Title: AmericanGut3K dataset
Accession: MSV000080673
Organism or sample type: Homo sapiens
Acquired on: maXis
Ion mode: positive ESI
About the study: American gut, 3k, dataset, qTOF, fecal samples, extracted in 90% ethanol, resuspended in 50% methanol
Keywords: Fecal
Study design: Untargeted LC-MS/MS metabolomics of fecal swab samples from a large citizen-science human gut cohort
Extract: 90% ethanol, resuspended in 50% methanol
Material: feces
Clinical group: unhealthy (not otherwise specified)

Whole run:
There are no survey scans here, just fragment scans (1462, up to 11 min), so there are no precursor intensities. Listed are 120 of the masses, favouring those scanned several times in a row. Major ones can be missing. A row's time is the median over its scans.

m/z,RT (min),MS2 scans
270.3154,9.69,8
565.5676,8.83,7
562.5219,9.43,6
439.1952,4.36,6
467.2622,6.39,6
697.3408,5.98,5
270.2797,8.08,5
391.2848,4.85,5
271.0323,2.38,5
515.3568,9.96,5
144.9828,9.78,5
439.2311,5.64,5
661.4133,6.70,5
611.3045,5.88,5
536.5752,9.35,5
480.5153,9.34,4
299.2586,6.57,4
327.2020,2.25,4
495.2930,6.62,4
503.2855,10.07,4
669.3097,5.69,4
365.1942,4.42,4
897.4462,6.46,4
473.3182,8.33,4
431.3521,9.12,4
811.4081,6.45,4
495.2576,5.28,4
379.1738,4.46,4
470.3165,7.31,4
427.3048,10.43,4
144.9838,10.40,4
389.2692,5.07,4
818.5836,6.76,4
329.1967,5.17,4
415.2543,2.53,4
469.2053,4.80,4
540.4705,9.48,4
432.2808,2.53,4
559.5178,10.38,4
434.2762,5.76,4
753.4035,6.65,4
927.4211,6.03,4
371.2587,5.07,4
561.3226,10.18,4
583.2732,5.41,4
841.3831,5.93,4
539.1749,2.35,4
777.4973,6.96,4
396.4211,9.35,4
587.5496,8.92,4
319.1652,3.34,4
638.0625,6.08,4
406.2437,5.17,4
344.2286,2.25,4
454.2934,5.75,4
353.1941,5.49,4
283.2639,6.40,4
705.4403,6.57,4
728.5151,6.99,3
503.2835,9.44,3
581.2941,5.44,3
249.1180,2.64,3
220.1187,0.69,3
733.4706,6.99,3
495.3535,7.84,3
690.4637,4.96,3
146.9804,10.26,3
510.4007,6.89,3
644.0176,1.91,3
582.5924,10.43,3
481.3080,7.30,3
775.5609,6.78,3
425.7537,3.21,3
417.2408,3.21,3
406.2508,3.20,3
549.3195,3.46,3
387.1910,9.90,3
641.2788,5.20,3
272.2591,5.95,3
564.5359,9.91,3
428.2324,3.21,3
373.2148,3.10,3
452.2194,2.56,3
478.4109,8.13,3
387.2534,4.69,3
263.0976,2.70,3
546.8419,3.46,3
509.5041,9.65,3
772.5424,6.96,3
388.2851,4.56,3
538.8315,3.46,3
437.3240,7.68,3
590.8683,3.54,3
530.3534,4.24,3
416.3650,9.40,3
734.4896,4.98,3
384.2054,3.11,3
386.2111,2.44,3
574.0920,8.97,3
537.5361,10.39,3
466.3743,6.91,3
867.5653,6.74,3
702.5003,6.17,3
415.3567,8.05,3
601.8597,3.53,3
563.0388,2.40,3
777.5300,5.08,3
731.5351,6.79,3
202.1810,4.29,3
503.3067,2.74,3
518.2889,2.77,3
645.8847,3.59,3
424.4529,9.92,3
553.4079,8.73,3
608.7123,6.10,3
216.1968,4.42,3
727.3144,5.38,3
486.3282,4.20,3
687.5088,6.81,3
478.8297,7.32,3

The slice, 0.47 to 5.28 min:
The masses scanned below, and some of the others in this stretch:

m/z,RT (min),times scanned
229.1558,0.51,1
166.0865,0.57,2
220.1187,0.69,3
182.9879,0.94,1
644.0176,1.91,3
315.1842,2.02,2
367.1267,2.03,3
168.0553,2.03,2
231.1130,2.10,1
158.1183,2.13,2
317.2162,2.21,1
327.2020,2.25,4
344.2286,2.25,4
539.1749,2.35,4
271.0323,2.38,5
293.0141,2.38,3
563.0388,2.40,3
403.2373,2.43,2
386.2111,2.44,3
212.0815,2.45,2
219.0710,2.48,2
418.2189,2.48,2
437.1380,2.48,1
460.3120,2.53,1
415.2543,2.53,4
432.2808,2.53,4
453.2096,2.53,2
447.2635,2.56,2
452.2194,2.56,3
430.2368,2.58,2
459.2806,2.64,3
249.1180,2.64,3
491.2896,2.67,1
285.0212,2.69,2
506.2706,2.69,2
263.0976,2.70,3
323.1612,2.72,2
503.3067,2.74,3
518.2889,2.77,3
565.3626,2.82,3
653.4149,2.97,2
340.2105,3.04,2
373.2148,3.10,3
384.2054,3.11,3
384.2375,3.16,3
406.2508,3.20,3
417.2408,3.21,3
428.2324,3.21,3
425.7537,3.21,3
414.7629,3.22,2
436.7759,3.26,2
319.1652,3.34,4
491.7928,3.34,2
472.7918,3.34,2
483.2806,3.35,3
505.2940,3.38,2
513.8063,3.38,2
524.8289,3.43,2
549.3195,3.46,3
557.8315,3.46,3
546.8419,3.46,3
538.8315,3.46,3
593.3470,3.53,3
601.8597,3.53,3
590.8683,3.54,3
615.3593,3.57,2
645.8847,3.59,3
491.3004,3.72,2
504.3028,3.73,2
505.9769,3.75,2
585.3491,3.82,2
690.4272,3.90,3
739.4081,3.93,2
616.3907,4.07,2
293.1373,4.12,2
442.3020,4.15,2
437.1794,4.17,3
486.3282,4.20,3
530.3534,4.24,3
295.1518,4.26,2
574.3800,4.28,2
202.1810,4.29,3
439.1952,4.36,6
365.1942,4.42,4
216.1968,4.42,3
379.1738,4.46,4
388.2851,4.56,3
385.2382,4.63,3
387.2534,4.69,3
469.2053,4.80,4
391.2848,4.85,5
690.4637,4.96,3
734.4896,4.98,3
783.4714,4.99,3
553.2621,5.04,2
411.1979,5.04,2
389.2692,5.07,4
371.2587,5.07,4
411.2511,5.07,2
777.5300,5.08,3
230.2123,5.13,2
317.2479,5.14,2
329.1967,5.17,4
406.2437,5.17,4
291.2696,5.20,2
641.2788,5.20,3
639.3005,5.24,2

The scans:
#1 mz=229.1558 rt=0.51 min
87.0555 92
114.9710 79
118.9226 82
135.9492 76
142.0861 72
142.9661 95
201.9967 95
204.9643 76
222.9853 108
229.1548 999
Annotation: Tentative composition C11H21N2O3+. This scan alone may not settle the call.

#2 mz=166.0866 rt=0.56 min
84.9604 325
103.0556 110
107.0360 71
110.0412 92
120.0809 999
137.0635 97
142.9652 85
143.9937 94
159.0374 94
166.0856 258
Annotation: Tentatively Phenylalanine, NC(Cc1ccccc1)C(=O)O (C9H11NO2, [M+H]+). This scan alone may not settle the call. (p = 0.66).
Structure candidates for C9H11NO2 [M+H]+, most likely first:
  Phenylalanine, NC(Cc1ccccc1)C(=O)O, p=0.66
  other, p=0.34
Peaks:
  m/z 120.0809 C8H10N+ loss of CH2O2
  m/z 166.0856 C9H12NO2+ precursor

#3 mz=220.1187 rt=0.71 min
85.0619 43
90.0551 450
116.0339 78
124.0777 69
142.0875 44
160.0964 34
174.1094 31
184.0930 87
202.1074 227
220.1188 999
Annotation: Likely pantothenic acid, CC(C)(CO)C(O)C(=O)NCCC(=O)O (C9H17NO5, [M+H]+). (p = 0.87). Class: Organooxygen compounds. This scan alone may not settle the call.
Structure candidates for C9H17NO5 [M+H]+, most likely first:
  pantothenic acid, CC(C)(CO)C(O)C(=O)NCCC(=O)O, p=0.87
  other, p=0.13
Peaks:
  m/z 90.0551 C3H8NO2+
  m/z 116.0339 C4H6NO3+
  m/z 160.0964 C7H14NO3+ loss of C2H4O2
  m/z 202.1074 C9H16NO4+ loss of H2O
  m/z 220.1188 C9H18NO5+ precursor

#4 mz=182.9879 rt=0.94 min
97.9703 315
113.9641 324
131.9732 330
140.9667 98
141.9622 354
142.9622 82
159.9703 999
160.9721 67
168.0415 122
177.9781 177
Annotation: Reads as inorganic or metal-containing ion. (p = 0.80)

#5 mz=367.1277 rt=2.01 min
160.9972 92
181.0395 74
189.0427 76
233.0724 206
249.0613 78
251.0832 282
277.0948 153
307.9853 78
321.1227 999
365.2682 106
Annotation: Ion C20H19N2O5+, likely [M+H]+ of C20H18N2O5; structure open. This scan alone may not settle the call. (p = 0.72).
Peaks:
  m/z 321.1227 C19H17N2O3+ loss of CH2O2

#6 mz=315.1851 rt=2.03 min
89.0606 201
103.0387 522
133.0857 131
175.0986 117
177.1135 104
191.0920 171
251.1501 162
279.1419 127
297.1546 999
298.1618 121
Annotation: Likely magnesium adduct ion: MgC15H31O3S+. (p = 0.50)

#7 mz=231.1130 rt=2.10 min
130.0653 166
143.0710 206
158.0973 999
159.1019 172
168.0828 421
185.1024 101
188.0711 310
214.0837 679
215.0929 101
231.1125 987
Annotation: Ion formula C13H15N2O2+; adduct and structure open. This scan alone may not settle the call.

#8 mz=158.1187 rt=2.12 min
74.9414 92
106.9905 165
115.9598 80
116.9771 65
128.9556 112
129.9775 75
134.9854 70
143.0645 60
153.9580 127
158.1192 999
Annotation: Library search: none. Formula: undetermined.

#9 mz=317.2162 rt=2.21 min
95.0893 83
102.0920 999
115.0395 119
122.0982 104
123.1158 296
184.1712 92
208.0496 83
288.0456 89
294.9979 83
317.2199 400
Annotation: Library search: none. Formula: undetermined. Low-mass fragments fit 115.0395 C5H7O3+, 102.0920 C5H12NO+.

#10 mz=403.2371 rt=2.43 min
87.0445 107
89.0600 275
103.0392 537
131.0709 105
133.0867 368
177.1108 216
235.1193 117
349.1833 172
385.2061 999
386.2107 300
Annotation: Likely magnesium adduct ion: MgC14H36N4O6Na+. (p = 0.73)

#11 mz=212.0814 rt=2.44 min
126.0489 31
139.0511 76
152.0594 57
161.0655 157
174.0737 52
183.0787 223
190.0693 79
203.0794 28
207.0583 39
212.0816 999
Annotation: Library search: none. Formula: undetermined. Neutral losses: C2H4O2 to 152.0594.

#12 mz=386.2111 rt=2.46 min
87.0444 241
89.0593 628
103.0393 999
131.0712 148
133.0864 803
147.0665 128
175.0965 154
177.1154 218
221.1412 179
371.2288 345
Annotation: Likely magnesium adduct ion: MgC13H34N2O9+. (p = 0.74)

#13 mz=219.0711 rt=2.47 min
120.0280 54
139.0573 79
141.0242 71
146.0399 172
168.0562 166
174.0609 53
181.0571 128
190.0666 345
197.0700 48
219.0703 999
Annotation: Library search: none. Formula: undetermined. Neutral losses: C6H6 to 141.0242.

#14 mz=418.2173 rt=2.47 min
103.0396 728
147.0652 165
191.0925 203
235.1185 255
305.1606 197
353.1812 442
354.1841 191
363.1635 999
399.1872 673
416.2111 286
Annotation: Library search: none. Formula: undetermined. Low-mass fragments fit 103.0396 C4H7O3+.

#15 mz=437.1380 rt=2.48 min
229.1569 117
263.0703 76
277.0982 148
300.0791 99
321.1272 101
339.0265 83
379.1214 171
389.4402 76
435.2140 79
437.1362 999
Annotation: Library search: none. Candidate ion formulas, none certain: C20H25N2O7S+, score 0.13.

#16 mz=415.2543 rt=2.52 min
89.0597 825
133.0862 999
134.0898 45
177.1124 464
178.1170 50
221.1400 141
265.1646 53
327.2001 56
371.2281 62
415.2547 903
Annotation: Nonaethylene glycol, C18H38O10, [M+H]+, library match (level 2). SMILES OCCOCCOCCOCCOCCOCCOCCOCCOCCO A positional isomer or stereoisomer could give the same spectrum. Compound class: Organooxygen compounds.
Peaks:
  m/z 89.0597 C4H9O2+
  m/z 133.0862 C6H13O3+
  m/z 177.1124 C8H17O4+
  m/z 265.1646 C12H25O6+
  m/z 327.2001 C14H31O8+ loss of C4H8O2
  m/z 371.2281 C16H35O9+ loss of C2H4O
  m/z 415.2547 C18H39O10+ precursor

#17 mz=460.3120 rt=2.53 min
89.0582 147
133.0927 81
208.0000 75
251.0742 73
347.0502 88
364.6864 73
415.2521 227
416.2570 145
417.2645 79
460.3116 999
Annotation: Tentative composition C20H46NO10+. This scan alone may not settle the call.

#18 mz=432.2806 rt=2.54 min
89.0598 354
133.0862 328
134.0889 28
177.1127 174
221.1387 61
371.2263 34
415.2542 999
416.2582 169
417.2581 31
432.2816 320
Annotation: Elutes with scan 16, and the two masses fit one molecule, C18H38O10, as [M+H]+ there and [M+NH4]+ here. Likely Nonaethylene glycol, OCCOCCOCCOCCOCCOCCOCCOCCOCCO (C18H38O10, [M+NH4]+). (p = 0.87). Class: Organooxygen compounds.
Structure candidates for C18H38O10 [M+NH4]+, most likely first:
  Nonaethylene glycol, OCCOCCOCCOCCOCCOCCOCCOCCOCCO, p=0.87
  other, p=0.13
Peaks:
  m/z 89.0598 C4H9O2+
  m/z 133.0862 C6H13O3+
  m/z 177.1127 C8H17O4+
  m/z 221.1387 C10H21O5+
  m/z 415.2542 C18H39O10+ loss of NH3
  m/z 432.2816 C18H42NO10+ precursor

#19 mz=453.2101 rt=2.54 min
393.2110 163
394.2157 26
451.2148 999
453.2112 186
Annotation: Comes out with scan 16, and together they fit one molecule, C18H38O10, as [M+H]+ there and [M+K]+ here. That would make the ion C18H38KO10+.

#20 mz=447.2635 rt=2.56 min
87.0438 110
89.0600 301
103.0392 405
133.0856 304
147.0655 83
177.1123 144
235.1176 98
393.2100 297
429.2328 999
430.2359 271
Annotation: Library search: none. Formula: undetermined. Low-mass fragments fit 103.0392 C4H7O3+, 89.0600 C4H9O2+, 87.0438 C4H7O2+. Possible markers: 89.0600 (polyethylene glycol unit).

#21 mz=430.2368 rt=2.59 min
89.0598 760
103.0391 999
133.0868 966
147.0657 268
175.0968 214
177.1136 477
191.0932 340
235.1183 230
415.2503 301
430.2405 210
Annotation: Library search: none. Formula: undetermined. Low-mass fragments fit 103.0391 C4H7O3+, 89.0598 C4H9O2+. Possible markers: 89.0598 (polyethylene glycol unit).

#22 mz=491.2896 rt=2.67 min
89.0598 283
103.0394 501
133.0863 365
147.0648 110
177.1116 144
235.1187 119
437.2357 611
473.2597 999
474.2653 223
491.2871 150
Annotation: Tentative composition C28H44O5P+. This spectrum alone may not be enough to confirm it.

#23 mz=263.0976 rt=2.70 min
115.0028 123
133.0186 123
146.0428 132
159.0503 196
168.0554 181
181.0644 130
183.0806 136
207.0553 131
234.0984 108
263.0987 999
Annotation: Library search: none. Formula: undetermined.

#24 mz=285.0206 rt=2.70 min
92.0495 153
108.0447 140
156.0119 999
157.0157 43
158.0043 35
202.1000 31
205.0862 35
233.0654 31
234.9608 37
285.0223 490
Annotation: [M+H]+ of C10H9ClN4O2S; probably Sulfachloropyridazine, Nc1ccc(S(=O)(=O)Nc2ccc(Cl)nn2)cc1 or a near isomer. (p = 0.80). Class: Benzene and substituted derivatives. This scan alone may not settle the call.
Peaks:
  m/z 92.0495 C6H6N+
  m/z 108.0447 C6H6NO+
  m/z 156.0119 C6H6NO2S+
  m/z 285.0223 C10H10ClN4O2S+ precursor

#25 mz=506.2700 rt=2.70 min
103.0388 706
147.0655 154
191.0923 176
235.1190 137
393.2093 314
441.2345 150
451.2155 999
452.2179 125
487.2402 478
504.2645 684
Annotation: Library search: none. Formula: undetermined. Low-mass fragments fit 103.0388 C4H7O3+.

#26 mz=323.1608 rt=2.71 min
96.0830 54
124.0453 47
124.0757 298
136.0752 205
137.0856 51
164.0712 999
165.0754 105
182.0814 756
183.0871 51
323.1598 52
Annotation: Tentative composition C16H23N2O5+. (p = 0.51).
Peaks:
  m/z 124.0757 C7H10NO+
  m/z 136.0752 C8H10NO+
  m/z 164.0712 C9H10NO2+
  m/z 182.0814 C9H12NO3+
  m/z 323.1598 C16H23N2O5+ precursor

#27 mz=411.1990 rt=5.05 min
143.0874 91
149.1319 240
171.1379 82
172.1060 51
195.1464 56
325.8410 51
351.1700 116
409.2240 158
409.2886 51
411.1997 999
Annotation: Tentative composition C19H32NaO8+. This scan alone may not settle the call.

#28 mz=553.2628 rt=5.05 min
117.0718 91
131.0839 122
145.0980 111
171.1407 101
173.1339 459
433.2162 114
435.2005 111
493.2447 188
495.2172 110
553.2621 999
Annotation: Tentative composition C26H42NaO11+.

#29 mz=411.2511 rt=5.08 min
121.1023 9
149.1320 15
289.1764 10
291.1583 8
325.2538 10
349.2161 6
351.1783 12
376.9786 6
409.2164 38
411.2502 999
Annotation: Tentative composition C24H36NaO4+. This scan alone may not settle the call.

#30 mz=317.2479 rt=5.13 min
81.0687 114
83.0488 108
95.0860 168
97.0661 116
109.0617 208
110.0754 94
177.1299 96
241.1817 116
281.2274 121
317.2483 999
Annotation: Ion formula C21H33O2+; adduct and structure open.

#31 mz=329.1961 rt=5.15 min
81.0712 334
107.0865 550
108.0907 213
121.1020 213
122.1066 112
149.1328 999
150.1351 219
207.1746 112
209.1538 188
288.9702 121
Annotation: Ion formula C17H29O6+; adduct and structure open. This scan alone may not settle the call.

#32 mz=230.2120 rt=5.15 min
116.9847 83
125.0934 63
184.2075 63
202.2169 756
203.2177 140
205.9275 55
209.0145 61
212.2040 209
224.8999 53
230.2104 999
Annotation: Ion C13H28NO2+, likely [M+H]+ of C13H27NO2; structure open. This scan alone may not settle the call. (p = 0.88).
Peaks:
  m/z 202.2169 C12H28NO+ loss of CO
  m/z 230.2104 C13H28NO2+ precursor

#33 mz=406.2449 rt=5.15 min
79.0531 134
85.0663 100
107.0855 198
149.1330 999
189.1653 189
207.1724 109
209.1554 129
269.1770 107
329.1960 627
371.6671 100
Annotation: Tentative composition C19H36NO8+. This scan alone may not settle the call. (p = 0.80).
Structure candidates for C19H32O8 [M+NH4]+, most likely first:
  Rehmaionoside C, CC(=O)C=CC1(O)C(C)(C)CCCC1(C)OC1OC(CO)C(O)C(O)C1O, p=0.05
  Dihydroroseoside, CC(C=CC1(O)C(C)CC(=O)CC1(C)C)OC1OC(CO)C(O)C(O)C1O, p=0.04
  CCC=CCC1CCCC(C(=O)OC)C1OC1OC(CO)C(O)C(O)C1O, p=0.03
  other, p=0.88
Peaks:
  m/z 79.0531 C6H7+
  m/z 107.0855 C8H11+
  m/z 149.1330 C11H17+
  m/z 269.1770 C18H23NO+•
  m/z 329.1960 C17H29O6+ loss of C2H7NO2

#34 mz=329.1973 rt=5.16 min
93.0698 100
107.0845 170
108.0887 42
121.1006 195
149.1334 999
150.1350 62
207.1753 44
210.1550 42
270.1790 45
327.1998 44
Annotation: Ion formula C17H29O6+; adduct and structure open. This scan alone may not settle the call.

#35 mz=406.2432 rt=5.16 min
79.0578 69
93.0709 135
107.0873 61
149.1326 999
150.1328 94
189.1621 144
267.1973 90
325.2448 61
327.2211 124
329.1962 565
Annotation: Tentative composition C19H36NO8+. This scan alone may not settle the call. (p = 0.89).
Peaks:
  m/z 149.1326 C11H17+
  m/z 189.1621 C14H21+
  m/z 329.1962 C17H29O6+ loss of C2H7NO2

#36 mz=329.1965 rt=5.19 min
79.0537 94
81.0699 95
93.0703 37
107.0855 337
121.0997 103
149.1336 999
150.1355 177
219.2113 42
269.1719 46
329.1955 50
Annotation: Ion formula C17H29O6+; adduct and structure open. This scan alone may not settle the call.

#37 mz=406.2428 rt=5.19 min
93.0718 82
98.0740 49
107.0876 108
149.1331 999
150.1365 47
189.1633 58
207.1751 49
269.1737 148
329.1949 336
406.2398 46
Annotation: Tentative composition C19H36NO8+. This scan alone may not settle the call. (p = 0.79).
Peaks:
  m/z 149.1331 C11H17+
  m/z 189.1633 C14H21+
  m/z 207.1751 C14H23O+
  m/z 269.1737 C15H25O4+
  m/z 329.1949 C17H29O6+ loss of C2H7NO2
  m/z 406.2398 C19H36NO8+ precursor

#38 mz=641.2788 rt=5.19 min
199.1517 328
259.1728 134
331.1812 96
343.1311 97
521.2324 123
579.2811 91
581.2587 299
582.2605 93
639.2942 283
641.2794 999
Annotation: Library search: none. Formula: undetermined. Neutral losses: C2H4O2 to 581.2587.

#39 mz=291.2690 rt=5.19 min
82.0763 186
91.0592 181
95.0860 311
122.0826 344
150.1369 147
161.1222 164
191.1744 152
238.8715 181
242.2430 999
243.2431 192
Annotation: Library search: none. Formula: undetermined. Low-mass fragments fit 95.0860 C7H11+.

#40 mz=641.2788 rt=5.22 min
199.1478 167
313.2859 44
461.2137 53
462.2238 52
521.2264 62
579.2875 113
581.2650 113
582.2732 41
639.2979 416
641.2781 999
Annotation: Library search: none. Formula: undetermined. Neutral losses: C6H12O6 to 461.2137.

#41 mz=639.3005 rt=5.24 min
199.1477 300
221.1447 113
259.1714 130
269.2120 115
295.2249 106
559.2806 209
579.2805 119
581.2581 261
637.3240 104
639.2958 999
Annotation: Tentative composition C30H48NaO13+. This scan alone may not settle the call.

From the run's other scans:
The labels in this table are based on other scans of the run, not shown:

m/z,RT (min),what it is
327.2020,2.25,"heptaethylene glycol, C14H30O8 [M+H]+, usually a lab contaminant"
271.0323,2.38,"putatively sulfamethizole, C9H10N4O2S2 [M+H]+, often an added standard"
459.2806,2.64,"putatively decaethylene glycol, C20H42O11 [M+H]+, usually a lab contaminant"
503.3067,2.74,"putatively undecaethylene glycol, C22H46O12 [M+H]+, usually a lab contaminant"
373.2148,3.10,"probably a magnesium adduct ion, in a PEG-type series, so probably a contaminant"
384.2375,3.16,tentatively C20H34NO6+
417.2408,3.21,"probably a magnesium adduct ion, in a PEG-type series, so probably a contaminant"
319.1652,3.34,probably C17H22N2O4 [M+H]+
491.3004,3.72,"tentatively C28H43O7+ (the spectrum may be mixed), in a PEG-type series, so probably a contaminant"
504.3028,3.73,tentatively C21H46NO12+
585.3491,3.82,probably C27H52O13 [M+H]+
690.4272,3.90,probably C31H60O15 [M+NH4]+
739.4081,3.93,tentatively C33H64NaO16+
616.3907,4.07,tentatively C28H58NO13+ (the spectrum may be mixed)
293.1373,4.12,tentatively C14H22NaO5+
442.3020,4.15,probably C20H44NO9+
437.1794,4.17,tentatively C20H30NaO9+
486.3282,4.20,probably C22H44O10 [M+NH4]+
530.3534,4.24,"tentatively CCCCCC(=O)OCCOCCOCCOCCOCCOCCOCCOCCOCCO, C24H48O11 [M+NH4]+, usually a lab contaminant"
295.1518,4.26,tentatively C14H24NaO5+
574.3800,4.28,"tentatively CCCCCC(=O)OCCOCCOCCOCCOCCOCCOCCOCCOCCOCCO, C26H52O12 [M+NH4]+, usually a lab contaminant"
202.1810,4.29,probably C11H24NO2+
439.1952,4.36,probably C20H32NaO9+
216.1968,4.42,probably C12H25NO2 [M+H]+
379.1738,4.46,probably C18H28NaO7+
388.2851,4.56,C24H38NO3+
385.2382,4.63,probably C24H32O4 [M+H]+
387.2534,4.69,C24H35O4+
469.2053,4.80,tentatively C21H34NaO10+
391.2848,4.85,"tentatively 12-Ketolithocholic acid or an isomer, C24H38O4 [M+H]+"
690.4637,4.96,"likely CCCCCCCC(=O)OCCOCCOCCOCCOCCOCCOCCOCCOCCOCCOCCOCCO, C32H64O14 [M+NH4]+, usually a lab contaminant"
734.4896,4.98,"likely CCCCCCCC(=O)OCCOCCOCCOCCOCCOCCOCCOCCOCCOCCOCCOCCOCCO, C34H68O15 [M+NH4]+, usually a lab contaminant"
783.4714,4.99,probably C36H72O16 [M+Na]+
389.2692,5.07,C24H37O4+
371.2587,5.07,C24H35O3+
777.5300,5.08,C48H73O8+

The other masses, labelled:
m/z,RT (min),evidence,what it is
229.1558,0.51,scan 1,tentatively C11H21N2O3+
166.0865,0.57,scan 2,"tentatively Phenylalanine, C9H11NO2 [M+H]+"
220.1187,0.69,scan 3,"likely pantothenic acid, C9H17NO5 [M+H]+"
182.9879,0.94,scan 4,probably an inorganic or metal-containing ion
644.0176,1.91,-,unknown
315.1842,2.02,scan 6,probably a magnesium adduct ion
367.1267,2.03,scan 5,probably C20H18N2O5 [M+H]+
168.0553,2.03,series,"likely an ethoxylated polymer, one of a series 44.026 Da apart in neutral mass"
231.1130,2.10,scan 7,probably C13H15N2O2+
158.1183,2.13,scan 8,unknown
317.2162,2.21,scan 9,unknown
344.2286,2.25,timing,"probably [M+NH4]+ of the molecule that gives 327.2020 (heptaethylene glycol), usually a lab contaminant"
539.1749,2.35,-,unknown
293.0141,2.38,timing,"probably [M+Na]+ of the molecule that gives 271.0323 (putatively sulfamethizole), often an added standard"
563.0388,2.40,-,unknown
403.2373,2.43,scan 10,probably a magnesium adduct ion
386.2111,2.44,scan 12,probably a magnesium adduct ion
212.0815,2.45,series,"likely an ethoxylated polymer, one of a series 44.026 Da apart in neutral mass"
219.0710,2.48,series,"likely an ethoxylated polymer, one of a series 44.026 Da apart in neutral mass"
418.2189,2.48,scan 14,unknown
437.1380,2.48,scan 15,unknown
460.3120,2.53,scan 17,tentatively C20H46NO10+
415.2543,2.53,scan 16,"putatively Nonaethylene glycol, C18H38O10 [M+H]+, usually a lab contaminant"
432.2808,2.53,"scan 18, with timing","probably [M+NH4]+ of the molecule that gives 415.2543 (putatively Nonaethylene glycol), usually a lab contaminant"
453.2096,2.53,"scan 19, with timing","probably [M+K]+ of the molecule that gives 415.2543 (putatively Nonaethylene glycol), usually a lab contaminant"
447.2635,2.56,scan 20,unknown
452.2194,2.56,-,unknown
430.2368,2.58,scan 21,unknown
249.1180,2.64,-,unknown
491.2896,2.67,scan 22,tentatively C28H44O5P+
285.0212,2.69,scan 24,"likely Sulfachloropyridazine or an isomer, C10H9ClN4O2S [M+H]+, often an added standard"
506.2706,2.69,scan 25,unknown
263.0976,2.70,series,"likely an ethoxylated polymer, one of a series 44.026 Da apart in neutral mass"
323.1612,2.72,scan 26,tentatively C16H23N2O5+
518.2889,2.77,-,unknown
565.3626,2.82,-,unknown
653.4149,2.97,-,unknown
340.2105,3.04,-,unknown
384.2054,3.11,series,"likely an ethoxylated polymer, one of a series 44.026 Da apart in neutral mass"
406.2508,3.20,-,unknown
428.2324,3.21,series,"likely an ethoxylated polymer, one of a series 44.026 Da apart in neutral mass"
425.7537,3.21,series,"likely an ethoxylated polymer, one of a series 44.026 Da apart in neutral mass"
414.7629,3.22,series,"likely an ethoxylated polymer, one of a series 44.026 Da apart in neutral mass"
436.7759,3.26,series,"likely an ethoxylated polymer, one of a series 44.026 Da apart in neutral mass"
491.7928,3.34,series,"likely an ethoxylated polymer, one of a series 44.026 Da apart in neutral mass"
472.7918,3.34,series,"likely an ethoxylated polymer, one of a series 44.026 Da apart in neutral mass"
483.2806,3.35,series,"likely an ethoxylated polymer, one of a series 44.026 Da apart in neutral mass"
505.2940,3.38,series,"likely an ethoxylated polymer, one of a series 44.026 Da apart in neutral mass"
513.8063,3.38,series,"likely an ethoxylated polymer, one of a series 44.026 Da apart in neutral mass"
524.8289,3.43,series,"likely an ethoxylated polymer, one of a series 44.026 Da apart in neutral mass"
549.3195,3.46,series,"likely an ethoxylated polymer, one of a series 44.026 Da apart in neutral mass"
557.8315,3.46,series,"likely an ethoxylated polymer, one of a series 44.026 Da apart in neutral mass"
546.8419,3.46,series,"likely an ethoxylated polymer, one of a series 44.026 Da apart in neutral mass"
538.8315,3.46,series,"likely an ethoxylated polymer, one of a series 44.026 Da apart in neutral mass"
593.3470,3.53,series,"likely an ethoxylated polymer, one of a series 44.026 Da apart in neutral mass"
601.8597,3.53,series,"likely an ethoxylated polymer, one of a series 44.026 Da apart in neutral mass"
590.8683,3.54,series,"likely an ethoxylated polymer, one of a series 44.026 Da apart in neutral mass"
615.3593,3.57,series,"likely an ethoxylated polymer, one of a series 44.026 Da apart in neutral mass"
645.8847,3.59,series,"likely an ethoxylated polymer, one of a series 44.026 Da apart in neutral mass"
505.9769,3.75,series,"likely an ethoxylated polymer, one of a series 44.026 Da apart in neutral mass"
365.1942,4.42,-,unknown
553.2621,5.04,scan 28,tentatively C26H42NaO11+
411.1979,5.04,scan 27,tentatively C19H32NaO8+
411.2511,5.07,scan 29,tentatively C24H36NaO4+
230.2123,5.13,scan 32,probably C13H27NO2 [M+H]+
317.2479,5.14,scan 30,probably C21H33O2+
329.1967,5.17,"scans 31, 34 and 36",probably C17H29O6+
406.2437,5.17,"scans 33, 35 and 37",tentatively C19H36NO8+
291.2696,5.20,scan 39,unknown
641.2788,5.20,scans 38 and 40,unknown
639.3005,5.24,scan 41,tentatively C30H48NaO13+

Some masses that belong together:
- At 2.25 min, 2 masses probably come from one molecule, heptaethylene glycol (C14H30O8), usually a lab contaminant: 327.2020 [M+H]+ and 344.2286 [M+NH4]+.
- At 2.38 min, 2 masses probably come from one molecule, putatively sulfamethizole (C9H10N4O2S2), often an added standard: 271.0323 [M+H]+ and 293.0141 [M+Na]+.
- At 2.53 min, 3 masses probably come from one molecule, putatively Nonaethylene glycol (C18H38O10), usually a lab contaminant: 415.2543 [M+H]+, 432.2808 [M+NH4]+ and 453.2096 [M+K]+.